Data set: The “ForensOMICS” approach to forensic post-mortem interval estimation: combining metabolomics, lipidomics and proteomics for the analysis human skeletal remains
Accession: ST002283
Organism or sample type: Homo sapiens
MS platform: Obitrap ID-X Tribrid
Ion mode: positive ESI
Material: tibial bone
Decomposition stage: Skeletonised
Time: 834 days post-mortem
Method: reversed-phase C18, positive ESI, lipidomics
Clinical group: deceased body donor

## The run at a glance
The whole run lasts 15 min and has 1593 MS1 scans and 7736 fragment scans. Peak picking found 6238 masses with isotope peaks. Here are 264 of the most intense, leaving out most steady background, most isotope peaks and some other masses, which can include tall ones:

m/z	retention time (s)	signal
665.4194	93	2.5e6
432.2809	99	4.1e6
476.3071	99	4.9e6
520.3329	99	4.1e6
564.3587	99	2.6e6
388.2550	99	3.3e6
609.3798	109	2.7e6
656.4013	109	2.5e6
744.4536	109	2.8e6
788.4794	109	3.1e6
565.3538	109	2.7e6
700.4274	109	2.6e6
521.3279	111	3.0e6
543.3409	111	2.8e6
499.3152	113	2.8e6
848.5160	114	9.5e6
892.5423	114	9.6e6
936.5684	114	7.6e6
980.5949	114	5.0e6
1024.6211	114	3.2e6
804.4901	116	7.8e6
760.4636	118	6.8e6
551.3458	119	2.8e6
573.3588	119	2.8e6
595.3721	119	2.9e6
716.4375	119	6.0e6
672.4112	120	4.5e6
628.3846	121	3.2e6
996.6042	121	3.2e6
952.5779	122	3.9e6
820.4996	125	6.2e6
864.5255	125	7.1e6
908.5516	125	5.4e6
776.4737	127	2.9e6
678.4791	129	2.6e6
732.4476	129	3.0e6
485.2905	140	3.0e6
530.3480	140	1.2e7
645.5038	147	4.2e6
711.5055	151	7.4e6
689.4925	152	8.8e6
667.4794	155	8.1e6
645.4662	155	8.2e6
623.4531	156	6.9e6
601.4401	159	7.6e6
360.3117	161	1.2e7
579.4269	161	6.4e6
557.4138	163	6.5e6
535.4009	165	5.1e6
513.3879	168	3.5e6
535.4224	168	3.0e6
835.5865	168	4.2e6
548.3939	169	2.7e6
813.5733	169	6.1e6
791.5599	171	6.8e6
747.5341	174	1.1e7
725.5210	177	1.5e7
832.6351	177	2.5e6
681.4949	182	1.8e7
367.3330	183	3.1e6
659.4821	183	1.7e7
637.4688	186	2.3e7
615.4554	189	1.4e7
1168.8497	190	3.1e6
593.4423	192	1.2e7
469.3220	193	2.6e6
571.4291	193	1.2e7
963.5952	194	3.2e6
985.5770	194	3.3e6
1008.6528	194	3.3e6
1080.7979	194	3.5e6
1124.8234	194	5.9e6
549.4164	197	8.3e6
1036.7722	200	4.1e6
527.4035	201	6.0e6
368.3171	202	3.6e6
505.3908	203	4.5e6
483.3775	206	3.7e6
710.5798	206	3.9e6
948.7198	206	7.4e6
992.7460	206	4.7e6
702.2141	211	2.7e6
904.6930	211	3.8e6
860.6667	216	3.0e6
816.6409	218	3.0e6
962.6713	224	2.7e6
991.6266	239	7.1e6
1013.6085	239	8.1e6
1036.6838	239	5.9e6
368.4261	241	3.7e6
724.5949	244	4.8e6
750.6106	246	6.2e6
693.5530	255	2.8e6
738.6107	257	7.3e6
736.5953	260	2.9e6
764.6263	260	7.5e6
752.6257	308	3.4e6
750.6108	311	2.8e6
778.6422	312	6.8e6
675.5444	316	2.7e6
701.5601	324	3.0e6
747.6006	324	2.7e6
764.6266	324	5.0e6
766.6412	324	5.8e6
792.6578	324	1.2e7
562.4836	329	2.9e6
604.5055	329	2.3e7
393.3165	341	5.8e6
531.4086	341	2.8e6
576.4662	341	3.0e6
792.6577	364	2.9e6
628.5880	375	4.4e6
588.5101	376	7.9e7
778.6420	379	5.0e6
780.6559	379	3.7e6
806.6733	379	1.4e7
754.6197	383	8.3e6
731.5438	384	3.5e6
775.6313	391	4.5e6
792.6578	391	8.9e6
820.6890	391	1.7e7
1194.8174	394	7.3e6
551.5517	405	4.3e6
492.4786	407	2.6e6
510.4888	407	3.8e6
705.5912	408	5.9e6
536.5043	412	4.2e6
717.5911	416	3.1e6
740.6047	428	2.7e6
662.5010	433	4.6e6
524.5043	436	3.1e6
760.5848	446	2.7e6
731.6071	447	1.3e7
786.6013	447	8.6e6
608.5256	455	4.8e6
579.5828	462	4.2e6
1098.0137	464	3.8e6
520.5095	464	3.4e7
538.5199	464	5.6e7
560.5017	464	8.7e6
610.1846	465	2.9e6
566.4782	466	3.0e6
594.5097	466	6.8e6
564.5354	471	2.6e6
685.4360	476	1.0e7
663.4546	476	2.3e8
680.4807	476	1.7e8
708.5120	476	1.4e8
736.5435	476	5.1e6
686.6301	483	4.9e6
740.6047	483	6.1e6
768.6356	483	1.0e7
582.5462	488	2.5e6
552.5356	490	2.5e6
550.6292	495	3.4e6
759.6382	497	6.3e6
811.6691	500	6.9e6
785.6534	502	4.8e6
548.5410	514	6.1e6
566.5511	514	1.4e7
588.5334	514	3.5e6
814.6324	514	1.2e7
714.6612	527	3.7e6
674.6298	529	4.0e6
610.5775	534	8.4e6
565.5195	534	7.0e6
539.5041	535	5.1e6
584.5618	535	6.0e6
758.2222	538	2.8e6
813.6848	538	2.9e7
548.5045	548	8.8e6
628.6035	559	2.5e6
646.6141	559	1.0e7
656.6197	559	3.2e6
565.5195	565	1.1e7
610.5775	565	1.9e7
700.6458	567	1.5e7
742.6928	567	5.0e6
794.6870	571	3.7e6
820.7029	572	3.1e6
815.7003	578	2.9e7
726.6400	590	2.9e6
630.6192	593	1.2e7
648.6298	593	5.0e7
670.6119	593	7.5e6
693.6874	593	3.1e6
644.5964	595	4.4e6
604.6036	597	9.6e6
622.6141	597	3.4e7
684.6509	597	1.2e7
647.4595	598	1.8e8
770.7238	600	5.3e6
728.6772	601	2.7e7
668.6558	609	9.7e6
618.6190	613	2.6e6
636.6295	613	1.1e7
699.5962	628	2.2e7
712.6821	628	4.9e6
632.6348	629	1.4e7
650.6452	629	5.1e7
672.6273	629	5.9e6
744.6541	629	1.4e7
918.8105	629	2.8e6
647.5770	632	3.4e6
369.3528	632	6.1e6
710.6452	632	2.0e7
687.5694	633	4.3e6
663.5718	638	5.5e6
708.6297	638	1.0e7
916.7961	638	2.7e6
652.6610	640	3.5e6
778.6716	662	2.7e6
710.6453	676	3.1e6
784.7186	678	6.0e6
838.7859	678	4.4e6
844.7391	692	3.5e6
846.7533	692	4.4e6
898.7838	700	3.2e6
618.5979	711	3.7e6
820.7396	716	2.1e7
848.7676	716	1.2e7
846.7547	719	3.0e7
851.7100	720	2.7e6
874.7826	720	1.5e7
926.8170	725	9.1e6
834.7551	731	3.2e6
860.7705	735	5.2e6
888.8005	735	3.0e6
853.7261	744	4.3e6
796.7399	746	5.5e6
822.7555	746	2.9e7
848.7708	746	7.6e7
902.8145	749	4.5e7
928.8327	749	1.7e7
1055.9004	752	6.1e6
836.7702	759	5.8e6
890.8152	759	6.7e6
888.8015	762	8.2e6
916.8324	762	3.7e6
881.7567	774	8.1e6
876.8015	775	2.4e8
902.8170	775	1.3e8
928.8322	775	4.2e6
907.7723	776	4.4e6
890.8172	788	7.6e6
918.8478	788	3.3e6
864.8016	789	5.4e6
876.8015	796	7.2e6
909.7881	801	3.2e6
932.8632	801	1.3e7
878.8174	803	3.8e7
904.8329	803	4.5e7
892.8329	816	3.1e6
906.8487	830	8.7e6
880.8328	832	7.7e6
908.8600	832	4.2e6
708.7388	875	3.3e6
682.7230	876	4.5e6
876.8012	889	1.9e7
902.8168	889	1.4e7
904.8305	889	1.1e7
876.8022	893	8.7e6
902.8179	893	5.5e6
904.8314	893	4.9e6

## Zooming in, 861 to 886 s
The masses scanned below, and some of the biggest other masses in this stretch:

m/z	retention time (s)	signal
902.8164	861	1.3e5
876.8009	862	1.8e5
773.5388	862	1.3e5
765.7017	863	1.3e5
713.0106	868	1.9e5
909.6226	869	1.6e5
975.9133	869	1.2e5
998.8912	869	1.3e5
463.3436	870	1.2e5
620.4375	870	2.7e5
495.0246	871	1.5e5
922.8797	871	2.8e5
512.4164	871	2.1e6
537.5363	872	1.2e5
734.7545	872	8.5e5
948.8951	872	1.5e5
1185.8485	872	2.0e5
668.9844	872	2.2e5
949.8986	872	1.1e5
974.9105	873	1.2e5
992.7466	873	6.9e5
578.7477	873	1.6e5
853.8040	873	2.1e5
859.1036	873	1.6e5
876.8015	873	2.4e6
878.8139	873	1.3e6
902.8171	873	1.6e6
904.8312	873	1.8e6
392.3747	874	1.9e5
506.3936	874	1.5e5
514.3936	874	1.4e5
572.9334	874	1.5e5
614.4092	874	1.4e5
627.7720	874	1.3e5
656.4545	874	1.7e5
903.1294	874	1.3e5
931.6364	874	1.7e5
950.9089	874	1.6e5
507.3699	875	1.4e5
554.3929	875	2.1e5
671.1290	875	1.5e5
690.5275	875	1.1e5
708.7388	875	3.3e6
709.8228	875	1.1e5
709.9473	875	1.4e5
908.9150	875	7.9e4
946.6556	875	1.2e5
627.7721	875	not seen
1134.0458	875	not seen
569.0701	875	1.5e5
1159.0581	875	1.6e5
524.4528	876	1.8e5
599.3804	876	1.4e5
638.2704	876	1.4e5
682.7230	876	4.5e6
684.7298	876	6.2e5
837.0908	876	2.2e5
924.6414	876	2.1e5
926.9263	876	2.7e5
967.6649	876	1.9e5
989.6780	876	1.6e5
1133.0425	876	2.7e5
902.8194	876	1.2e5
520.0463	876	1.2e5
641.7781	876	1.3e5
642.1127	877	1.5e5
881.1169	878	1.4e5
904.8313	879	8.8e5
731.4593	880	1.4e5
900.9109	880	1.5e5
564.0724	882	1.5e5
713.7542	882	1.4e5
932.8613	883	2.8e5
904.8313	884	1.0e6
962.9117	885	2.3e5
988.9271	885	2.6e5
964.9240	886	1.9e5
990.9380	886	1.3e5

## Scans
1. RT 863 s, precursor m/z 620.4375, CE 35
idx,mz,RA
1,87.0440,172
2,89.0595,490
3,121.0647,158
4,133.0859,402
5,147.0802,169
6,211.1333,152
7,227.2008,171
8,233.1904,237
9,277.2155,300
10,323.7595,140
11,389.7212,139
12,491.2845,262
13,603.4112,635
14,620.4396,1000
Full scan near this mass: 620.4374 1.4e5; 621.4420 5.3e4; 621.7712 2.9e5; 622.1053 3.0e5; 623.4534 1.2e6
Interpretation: Ion C32H62NO10+, likely [M+NH4]+ of C32H58O10; structure open. Confidence 0.94.
Fragment ions:
87.0440: C4H7O2+
89.0595: C4H9O2+
121.0647: C8H9O+
147.0802: C10H11O+
211.1333: C12H19O3+
227.2008: C14H27O2+
233.1904: C16H25O+
277.2155: C18H29O2+
491.2845: C24H43O10+
603.4112: C32H59O10+
620.4396: precursor
Candidates for C32H58O10 [M+NH4]+, with the chance of each:
29% Igepal CA, CC(C)(C)CC(C)(C)c1ccc(OCCOCCOCCOCCOCCOCCOCCOCCOCCO)cc1
17% CCCCCCCCc1ccc(OCCOCCOCCOCCOCCOCCOCCOCCOCCO)cc1
3% CCCCCCCCc1ccccc1OCCOCCOCCOCCOCCOCCOCCOCCOCCO
51% other

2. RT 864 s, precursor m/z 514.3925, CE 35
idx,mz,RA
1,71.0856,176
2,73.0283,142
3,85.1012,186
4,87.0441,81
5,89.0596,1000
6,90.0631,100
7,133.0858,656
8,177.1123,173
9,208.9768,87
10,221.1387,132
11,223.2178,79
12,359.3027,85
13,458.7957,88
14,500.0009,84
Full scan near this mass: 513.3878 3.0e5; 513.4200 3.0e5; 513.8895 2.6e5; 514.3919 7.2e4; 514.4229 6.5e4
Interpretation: By mass alone: 89.0596 C4H9O2+, 87.0441 C4H7O2+, 85.1012 C6H13+, 73.0283 C3H5O2+, 71.0856 C5H11+. Commonly read as 89.0596 (polyethylene glycol unit), though other structures fit. Formula: undetermined. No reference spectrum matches. The spectrum may be mixed.

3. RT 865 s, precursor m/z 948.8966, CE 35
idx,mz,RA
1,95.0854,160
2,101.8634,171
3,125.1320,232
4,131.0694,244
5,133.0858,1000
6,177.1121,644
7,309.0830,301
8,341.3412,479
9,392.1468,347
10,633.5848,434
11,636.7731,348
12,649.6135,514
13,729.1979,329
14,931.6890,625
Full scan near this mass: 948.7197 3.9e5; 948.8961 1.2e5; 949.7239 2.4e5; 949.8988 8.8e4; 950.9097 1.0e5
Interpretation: Tentative composition C60H118NO6+.
Fragment ions:
95.0854: C7H11+
125.1320: C9H17+
131.0694: C6H11O3+
341.3412: C22H45O2+
649.6135: C42H81O4+

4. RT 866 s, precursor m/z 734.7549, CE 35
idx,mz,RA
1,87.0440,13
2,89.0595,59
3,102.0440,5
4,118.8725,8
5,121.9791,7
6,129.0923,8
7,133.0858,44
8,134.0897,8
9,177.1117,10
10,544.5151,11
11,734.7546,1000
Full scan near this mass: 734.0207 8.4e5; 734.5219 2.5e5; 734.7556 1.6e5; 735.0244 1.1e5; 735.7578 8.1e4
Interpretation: By mass alone: 89.0595 C4H9O2+, 87.0440 C4H7O2+. Commonly read as 89.0595 (polyethylene glycol unit), though other structures fit. Formula: undetermined. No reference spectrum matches. The spectrum may be mixed.

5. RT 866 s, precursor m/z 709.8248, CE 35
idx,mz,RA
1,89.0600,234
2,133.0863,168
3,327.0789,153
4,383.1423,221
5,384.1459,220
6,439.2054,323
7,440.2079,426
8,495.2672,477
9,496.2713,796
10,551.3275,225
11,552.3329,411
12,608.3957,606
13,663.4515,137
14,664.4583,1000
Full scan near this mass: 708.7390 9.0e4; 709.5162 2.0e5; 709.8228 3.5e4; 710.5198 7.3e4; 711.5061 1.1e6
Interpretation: By mass alone: 89.0600 C4H9O2+. Commonly read as 89.0600 (polyethylene glycol unit), though other structures fit. Formula: undetermined. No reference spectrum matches. The spectrum may be mixed.

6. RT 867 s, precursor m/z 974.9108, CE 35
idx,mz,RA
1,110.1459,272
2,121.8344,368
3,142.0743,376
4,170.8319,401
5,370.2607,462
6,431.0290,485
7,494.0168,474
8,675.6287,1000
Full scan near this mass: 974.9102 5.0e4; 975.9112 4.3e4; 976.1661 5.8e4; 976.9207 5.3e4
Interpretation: Tentative composition C62H120NO6+.

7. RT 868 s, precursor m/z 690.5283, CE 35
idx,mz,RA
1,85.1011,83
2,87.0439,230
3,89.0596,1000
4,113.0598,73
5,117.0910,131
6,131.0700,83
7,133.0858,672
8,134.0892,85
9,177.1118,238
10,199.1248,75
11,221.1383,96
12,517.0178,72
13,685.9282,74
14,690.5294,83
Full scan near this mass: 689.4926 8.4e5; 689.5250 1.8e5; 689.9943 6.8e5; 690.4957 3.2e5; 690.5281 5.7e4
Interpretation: By mass alone: 131.0700 C6H11O3+, 117.0910 C6H13O2+, 113.0598 C6H9O2+, 89.0596 C4H9O2+, 87.0439 C4H7O2+, 85.1011 C6H13+. Commonly read as 89.0596 (polyethylene glycol unit), though other structures fit. Formula: undetermined. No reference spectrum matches. The spectrum may be mixed.

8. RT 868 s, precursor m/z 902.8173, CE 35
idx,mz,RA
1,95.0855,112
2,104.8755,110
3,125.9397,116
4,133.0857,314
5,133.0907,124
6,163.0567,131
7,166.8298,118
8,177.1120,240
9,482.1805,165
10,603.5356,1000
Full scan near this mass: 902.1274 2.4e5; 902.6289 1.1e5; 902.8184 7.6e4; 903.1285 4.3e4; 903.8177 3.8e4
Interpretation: Ion C57H108NO6+, likely [M+NH4]+ of C57H104O6; structure open. Confidence 0.94. Likely class: Glycerolipids.
Fragment ions:
95.0855: C7H11+
603.5356: C39H71O4+

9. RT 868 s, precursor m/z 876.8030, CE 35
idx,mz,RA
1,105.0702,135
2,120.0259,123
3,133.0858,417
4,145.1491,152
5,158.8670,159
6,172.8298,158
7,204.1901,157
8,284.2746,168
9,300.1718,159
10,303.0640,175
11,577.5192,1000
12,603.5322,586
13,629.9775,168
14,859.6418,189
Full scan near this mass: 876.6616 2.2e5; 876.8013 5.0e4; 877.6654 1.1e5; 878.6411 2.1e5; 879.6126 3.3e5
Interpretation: Tentative composition C55H106NO6+. The spectrum may be mixed.

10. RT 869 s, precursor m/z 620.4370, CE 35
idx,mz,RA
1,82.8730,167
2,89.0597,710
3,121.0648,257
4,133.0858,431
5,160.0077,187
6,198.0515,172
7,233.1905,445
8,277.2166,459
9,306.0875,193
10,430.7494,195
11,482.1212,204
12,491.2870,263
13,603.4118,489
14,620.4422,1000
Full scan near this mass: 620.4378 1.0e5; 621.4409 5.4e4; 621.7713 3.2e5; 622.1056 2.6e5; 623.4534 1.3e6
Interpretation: By mass alone: 121.0648 C8H9O+, 89.0597 C4H9O2+. Commonly read as 89.0597 (polyethylene glycol unit), though other structures fit. Formula: undetermined. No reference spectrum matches.

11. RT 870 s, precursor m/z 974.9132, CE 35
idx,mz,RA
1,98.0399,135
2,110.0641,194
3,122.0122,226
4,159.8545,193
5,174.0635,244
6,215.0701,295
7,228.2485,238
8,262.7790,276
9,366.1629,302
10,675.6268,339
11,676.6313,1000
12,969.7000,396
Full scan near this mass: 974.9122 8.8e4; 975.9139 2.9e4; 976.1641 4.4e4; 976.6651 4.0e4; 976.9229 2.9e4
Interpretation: Tentative composition C62H120NO6+.

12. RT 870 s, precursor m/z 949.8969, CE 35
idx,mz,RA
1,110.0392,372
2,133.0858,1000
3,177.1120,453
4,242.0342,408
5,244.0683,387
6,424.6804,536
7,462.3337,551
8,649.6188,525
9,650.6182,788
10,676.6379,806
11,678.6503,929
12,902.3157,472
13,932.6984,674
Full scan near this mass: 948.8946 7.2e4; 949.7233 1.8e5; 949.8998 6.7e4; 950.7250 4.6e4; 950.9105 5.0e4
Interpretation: Tentative composition C60H118NO6+. The spectrum may be mixed.

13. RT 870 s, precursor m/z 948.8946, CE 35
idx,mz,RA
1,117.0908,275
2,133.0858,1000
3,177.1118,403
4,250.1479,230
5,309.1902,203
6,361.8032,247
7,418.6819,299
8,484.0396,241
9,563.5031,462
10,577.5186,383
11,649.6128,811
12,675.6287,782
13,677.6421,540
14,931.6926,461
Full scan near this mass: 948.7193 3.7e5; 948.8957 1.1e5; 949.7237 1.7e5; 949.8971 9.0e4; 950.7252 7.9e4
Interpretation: Ion C60H118NO6+, likely [M+NH4]+ of C60H114O6; structure open. Confidence 0.94. Likely class: Glycerolipids.
Fragment ions:
117.0908: C6H13O2+
563.5031: C36H67O4+
577.5186: C37H69O4+
649.6128: C42H81O4+
675.6287: C44H83O4+
677.6421: C44H85O4+

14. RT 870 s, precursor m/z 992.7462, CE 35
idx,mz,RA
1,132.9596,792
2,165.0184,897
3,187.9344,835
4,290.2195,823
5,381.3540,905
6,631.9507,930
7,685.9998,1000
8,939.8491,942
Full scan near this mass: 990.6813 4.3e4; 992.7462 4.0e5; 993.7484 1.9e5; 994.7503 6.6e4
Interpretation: The ion is C50H106NO17+. This scan alone may not settle the call. Some main peaks are unassigned, so the spectrum may be mixed.

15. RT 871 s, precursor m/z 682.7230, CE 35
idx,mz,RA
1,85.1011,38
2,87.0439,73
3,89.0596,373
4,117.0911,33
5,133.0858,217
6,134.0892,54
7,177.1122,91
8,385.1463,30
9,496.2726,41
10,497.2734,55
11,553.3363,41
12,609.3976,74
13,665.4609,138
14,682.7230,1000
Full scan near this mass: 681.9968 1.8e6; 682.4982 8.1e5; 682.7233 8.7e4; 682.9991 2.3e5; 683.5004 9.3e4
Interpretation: By mass alone: 117.0911 C6H13O2+, 89.0596 C4H9O2+, 87.0439 C4H7O2+, 85.1011 C6H13+. Commonly read as 89.0596 (polyethylene glycol unit), though other structures fit. Formula: undetermined. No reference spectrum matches. The spectrum may be mixed.

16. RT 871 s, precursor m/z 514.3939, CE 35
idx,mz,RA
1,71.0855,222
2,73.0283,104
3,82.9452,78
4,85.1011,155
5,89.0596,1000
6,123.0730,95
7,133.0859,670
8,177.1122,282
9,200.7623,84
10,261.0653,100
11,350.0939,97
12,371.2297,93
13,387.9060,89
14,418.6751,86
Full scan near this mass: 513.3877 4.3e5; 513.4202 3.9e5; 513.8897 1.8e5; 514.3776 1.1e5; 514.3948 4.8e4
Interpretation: Tentatively CCCCCCCCCOCCOCCOCCOCCOCCOCCOCCOCCO or a related isomer (C25H52O9, [M+NH4]+). This scan alone may not settle the call. Confidence 0.50. The spectrum may be mixed.
Fragment ions:
71.0855: C5H11+
73.0283: C3H5O2+
85.1011: C6H13+
89.0596: C4H9O2+
177.1122: C8H17O4+
Candidates for C25H52O9 [M+NH4]+, with the chance of each:
33% CCCCCCCCCOCCOCCOCCOCCOCCOCCOCCOCCO
67% other

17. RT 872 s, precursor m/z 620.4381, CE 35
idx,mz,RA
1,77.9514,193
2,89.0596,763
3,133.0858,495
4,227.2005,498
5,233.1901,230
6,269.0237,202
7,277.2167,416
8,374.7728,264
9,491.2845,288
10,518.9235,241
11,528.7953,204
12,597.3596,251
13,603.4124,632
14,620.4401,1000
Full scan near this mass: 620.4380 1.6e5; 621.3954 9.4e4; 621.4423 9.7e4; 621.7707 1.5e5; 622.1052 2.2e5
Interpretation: Ion C32H62NO10+, likely [M+NH4]+ of C32H58O10; structure open. Confidence 0.91.
Fragment ions:
89.0596: C4H9O2+
227.2005: C14H27O2+
233.1901: C16H25O+
277.2167: C18H29O2+
491.2845: C24H43O10+
620.4401: precursor
Candidates for C32H58O10 [M+NH4]+, with the chance of each:
28% Igepal CA, CC(C)(C)CC(C)(C)c1ccc(OCCOCCOCCOCCOCCOCCOCCOCCOCCO)cc1
17% CCCCCCCCc1ccc(OCCOCCOCCOCCOCCOCCOCCOCCOCCO)cc1
3% CCCCCCCCc1ccccc1OCCOCCOCCOCCOCCOCCOCCOCCOCCO
52% other

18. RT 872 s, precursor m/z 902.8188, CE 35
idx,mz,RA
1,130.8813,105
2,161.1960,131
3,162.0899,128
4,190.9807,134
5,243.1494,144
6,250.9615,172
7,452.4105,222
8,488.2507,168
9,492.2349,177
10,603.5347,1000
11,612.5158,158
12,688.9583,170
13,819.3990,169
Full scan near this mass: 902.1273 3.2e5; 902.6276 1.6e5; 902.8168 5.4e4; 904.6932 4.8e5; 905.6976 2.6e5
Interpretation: The ion is C57H108NO6+. The spectrum may be mixed.

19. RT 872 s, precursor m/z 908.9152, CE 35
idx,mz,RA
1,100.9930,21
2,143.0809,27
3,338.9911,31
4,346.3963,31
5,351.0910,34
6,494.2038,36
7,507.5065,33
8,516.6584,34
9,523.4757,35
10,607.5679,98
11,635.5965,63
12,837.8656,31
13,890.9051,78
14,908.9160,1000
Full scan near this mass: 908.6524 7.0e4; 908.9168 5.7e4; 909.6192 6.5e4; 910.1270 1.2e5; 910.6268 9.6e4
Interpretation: Neutral losses: H2O to 890.9051. By mass alone: 143.0809 C6H11N2O2+. Formula: undetermined. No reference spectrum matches. The spectrum may be mixed.

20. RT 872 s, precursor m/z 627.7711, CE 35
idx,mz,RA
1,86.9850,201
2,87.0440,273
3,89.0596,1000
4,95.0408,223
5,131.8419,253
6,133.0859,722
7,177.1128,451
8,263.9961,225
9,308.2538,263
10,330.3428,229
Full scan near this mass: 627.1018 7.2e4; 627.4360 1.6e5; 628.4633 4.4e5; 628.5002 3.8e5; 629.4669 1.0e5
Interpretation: By mass alone: 89.0596 C4H9O2+, 87.0440 C4H7O2+. Commonly read as 89.0596 (polyethylene glycol unit), though other structures fit. Formula: undetermined. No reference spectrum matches.

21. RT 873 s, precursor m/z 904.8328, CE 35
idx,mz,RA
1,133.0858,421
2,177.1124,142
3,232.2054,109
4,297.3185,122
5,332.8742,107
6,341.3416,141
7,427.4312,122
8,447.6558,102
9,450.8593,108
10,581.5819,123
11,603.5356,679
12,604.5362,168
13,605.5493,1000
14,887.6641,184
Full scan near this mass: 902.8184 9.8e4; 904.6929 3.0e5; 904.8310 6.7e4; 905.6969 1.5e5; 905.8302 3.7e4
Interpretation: Ion C57H110NO6+, likely [M+NH4]+ of C57H106O6; structure open. Confidence 1.00.
Fragment ions:
232.2054: C16H26N+
341.3416: C22H45O2+
427.4312: C31H55+
603.5356: C39H71O4+
605.5493: C39H73O4+

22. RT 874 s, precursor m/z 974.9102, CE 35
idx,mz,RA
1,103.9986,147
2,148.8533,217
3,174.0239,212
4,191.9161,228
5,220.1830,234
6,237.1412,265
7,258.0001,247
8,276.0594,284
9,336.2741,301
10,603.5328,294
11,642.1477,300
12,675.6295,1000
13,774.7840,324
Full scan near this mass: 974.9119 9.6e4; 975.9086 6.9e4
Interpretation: Tentative composition C62H120NO6+. Confidence 0.76. Likely class: Glycerolipids.
Fragment ions:
220.1830: C15H24O+•
336.2741: C17H38NO5+
603.5328: C39H71O4+
675.6295: C44H83O4+

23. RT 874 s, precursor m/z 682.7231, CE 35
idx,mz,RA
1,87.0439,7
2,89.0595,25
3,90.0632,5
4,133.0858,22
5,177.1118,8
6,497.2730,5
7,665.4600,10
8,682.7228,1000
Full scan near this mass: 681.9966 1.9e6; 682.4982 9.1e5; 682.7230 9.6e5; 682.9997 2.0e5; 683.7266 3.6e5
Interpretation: By mass alone: 89.0595 C4H9O2+, 87.0439 C4H7O2+. Commonly read as 89.0595 (polyethylene glycol unit), though other structures fit. Formula: undetermined. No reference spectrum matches. The spectrum may be mixed.

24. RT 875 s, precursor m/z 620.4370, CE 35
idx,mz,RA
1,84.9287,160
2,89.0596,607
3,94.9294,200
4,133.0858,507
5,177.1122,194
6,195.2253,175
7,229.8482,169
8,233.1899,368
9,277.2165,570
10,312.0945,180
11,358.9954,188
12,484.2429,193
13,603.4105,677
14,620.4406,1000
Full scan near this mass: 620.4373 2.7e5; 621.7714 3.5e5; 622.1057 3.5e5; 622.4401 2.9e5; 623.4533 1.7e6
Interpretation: Neutral losses: NH3 to 603.4105. By mass alone: 89.0596 C4H9O2+. Commonly read as 89.0596 (polyethylene glycol unit), though other structures fit. Formula: undetermined. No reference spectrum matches.

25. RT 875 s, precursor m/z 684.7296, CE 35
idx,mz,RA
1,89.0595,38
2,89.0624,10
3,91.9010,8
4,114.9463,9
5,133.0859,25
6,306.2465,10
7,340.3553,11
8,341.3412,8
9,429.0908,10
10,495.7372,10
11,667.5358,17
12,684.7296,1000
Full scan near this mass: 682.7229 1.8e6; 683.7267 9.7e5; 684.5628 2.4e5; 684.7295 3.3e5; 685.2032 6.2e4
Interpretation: By mass alone: 89.0595 C4H9O2+. Commonly read as 89.0595 (polyethylene glycol unit), though other structures fit. Formula: undetermined. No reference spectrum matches.

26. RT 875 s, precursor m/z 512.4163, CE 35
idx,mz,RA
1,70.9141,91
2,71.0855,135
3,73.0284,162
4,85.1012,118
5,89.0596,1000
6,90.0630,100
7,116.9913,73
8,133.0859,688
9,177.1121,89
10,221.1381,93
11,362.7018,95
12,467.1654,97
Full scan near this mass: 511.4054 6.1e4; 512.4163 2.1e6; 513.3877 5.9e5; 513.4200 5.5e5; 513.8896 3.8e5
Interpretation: Tentatively Dodecylheptaglycol, CCCCCCCCCCCCOCCOCCOCCOCCOCCOCCOCCO or a related isomer (C26H54O8, [M+NH4]+). Confidence 0.51. Likely class: Organooxygen compounds.
Fragment ions:
71.0855: C5H11+
73.0284: C3H5O2+
85.1012: C6H13+
89.0596: C4H9O2+
177.1121: C8H17O4+
221.1381: C10H21O5+
Candidates for C26H54O8 [M+NH4]+, with the chance of each:
37% Dodecylheptaglycol, CCCCCCCCCCCCOCCOCCOCCOCCOCCOCCOCCO
63% other

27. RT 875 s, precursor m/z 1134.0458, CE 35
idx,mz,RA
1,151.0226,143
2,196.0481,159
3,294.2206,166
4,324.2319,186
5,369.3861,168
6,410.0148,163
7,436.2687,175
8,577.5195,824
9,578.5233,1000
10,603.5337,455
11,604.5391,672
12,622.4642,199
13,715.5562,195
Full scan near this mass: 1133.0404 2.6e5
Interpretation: Tentative composition C71H138NO8+. What was isolated is the M+1 isotope of that ion.

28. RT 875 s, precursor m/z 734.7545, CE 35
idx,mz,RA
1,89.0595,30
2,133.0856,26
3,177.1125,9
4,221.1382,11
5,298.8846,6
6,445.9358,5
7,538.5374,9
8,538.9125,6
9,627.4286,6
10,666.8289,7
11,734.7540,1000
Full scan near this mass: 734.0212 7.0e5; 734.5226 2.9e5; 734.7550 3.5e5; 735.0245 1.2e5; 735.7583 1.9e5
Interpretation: By mass alone: 89.0595 C4H9O2+. Commonly read as 89.0595 (polyethylene glycol unit), though other structures fit. Formula: undetermined. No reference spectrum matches. The spectrum may be mixed.

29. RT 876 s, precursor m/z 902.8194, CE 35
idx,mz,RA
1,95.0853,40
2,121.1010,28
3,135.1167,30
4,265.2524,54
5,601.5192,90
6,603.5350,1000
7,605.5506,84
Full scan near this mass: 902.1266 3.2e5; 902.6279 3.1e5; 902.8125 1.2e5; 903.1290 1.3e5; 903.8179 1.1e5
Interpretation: TG 54:3, C57H104O6, [M+NH4]+ (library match). Compound class: triacylglycerol.
Fragment ions:
95.0853: C7H11+
121.1010: C9H13+
135.1167: C10H15+
265.2524: C18H33O+
601.5192: C39H69O4+
603.5350: C39H71O4+
605.5506: C39H73O4+

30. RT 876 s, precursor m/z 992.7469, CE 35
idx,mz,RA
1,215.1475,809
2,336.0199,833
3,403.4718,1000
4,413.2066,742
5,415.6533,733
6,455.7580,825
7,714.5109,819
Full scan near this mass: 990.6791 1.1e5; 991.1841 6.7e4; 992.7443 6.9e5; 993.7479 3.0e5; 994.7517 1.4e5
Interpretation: The ion is C50H106NO17+. This scan alone may not settle the call. Some main peaks are unassigned, so the spectrum may be mixed.

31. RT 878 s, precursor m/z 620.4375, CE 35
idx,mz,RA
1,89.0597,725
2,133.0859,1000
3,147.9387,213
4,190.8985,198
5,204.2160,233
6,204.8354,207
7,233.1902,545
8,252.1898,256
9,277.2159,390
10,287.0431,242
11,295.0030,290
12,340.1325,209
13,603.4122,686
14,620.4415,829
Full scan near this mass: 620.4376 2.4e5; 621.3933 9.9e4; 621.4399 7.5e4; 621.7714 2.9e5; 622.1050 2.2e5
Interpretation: By mass alone: 89.0597 C4H9O2+. Commonly read as 89.0597 (polyethylene glycol unit), though other structures fit. Formula: undetermined. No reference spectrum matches.

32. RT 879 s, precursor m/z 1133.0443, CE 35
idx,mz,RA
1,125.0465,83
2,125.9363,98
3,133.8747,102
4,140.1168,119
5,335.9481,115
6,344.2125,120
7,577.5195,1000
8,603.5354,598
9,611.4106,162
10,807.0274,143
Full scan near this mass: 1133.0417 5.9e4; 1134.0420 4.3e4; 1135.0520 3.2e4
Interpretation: The ion is C71H138NO8+. This scan alone may not settle the call. Some main peaks are unassigned, so the spectrum may be mixed.

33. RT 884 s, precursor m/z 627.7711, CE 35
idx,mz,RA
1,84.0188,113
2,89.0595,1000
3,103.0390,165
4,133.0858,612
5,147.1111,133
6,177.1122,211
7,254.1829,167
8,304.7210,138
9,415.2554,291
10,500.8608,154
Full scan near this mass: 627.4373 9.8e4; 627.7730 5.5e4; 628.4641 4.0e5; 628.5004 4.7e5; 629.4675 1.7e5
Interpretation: By mass alone: 103.0390 C4H7O3+, 89.0595 C4H9O2+. Commonly read as 89.0595 (polyethylene glycol unit), though other structures fit. Formula: undetermined. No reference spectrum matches. The spectrum may be mixed.

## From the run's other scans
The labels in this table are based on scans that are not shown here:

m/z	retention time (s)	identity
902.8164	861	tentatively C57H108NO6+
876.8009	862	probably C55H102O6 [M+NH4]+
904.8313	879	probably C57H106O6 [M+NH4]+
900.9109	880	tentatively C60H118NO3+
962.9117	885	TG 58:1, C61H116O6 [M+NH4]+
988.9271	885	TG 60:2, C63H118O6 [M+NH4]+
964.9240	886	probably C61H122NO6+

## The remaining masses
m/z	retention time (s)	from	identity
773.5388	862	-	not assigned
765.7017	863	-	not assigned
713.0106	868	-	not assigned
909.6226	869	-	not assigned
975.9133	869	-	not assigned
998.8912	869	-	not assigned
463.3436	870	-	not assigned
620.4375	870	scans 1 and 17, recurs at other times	probably C32H58O10 [M+NH4]+ (perhaps background, or a peak's tail)
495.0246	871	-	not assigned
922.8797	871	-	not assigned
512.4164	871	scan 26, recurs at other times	tentatively Dodecylheptaglycol or an isomer, C26H54O8 [M+NH4]+, usually a lab contaminant (perhaps background, or a peak's tail)
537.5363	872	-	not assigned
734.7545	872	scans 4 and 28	not assigned
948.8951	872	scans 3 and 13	probably C60H114O6 [M+NH4]+
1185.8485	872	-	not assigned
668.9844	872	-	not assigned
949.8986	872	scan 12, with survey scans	probably an isotope peak of 948.8951
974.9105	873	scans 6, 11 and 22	tentatively C62H120NO6+
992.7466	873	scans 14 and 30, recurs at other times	probably C50H106NO17+ (the spectrum may be mixed) (perhaps background, or a peak's tail)
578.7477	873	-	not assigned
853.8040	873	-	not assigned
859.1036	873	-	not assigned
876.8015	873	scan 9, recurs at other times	tentatively C55H106NO6+ (the spectrum may be mixed) (perhaps background, or a peak's tail)
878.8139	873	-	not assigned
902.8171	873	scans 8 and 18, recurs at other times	probably C57H104O6 [M+NH4]+ (perhaps background, or a peak's tail)
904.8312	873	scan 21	probably C57H106O6 [M+NH4]+
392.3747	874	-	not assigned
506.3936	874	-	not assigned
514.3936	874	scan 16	tentatively CCCCCCCCCOCCOCCOCCOCCOCCOCCOCCOCCO or an isomer, C25H52O9 [M+NH4]+ (the spectrum may be mixed), usually a lab contaminant
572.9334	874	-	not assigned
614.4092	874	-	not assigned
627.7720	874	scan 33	not assigned
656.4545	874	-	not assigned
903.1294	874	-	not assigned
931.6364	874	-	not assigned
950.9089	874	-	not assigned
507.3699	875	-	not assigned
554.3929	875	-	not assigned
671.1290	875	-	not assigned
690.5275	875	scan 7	not assigned
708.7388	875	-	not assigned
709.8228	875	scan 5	not assigned
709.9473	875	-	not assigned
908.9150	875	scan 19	not assigned
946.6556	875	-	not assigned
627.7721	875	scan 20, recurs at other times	not assigned (perhaps background, or a peak's tail)
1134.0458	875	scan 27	perhaps an isotope peak of C71H138NO8+ (not in the survey scan, so doubtful)
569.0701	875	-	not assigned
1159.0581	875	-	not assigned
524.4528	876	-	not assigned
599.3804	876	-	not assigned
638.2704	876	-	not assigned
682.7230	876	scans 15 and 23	not assigned
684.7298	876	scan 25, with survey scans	probably an isotope peak of 682.7230
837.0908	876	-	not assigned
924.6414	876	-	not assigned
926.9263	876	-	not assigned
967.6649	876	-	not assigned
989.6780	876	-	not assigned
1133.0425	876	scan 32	probably C71H138NO8+ (the spectrum may be mixed)
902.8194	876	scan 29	putatively TG 54:3, C57H104O6 [M+NH4]+
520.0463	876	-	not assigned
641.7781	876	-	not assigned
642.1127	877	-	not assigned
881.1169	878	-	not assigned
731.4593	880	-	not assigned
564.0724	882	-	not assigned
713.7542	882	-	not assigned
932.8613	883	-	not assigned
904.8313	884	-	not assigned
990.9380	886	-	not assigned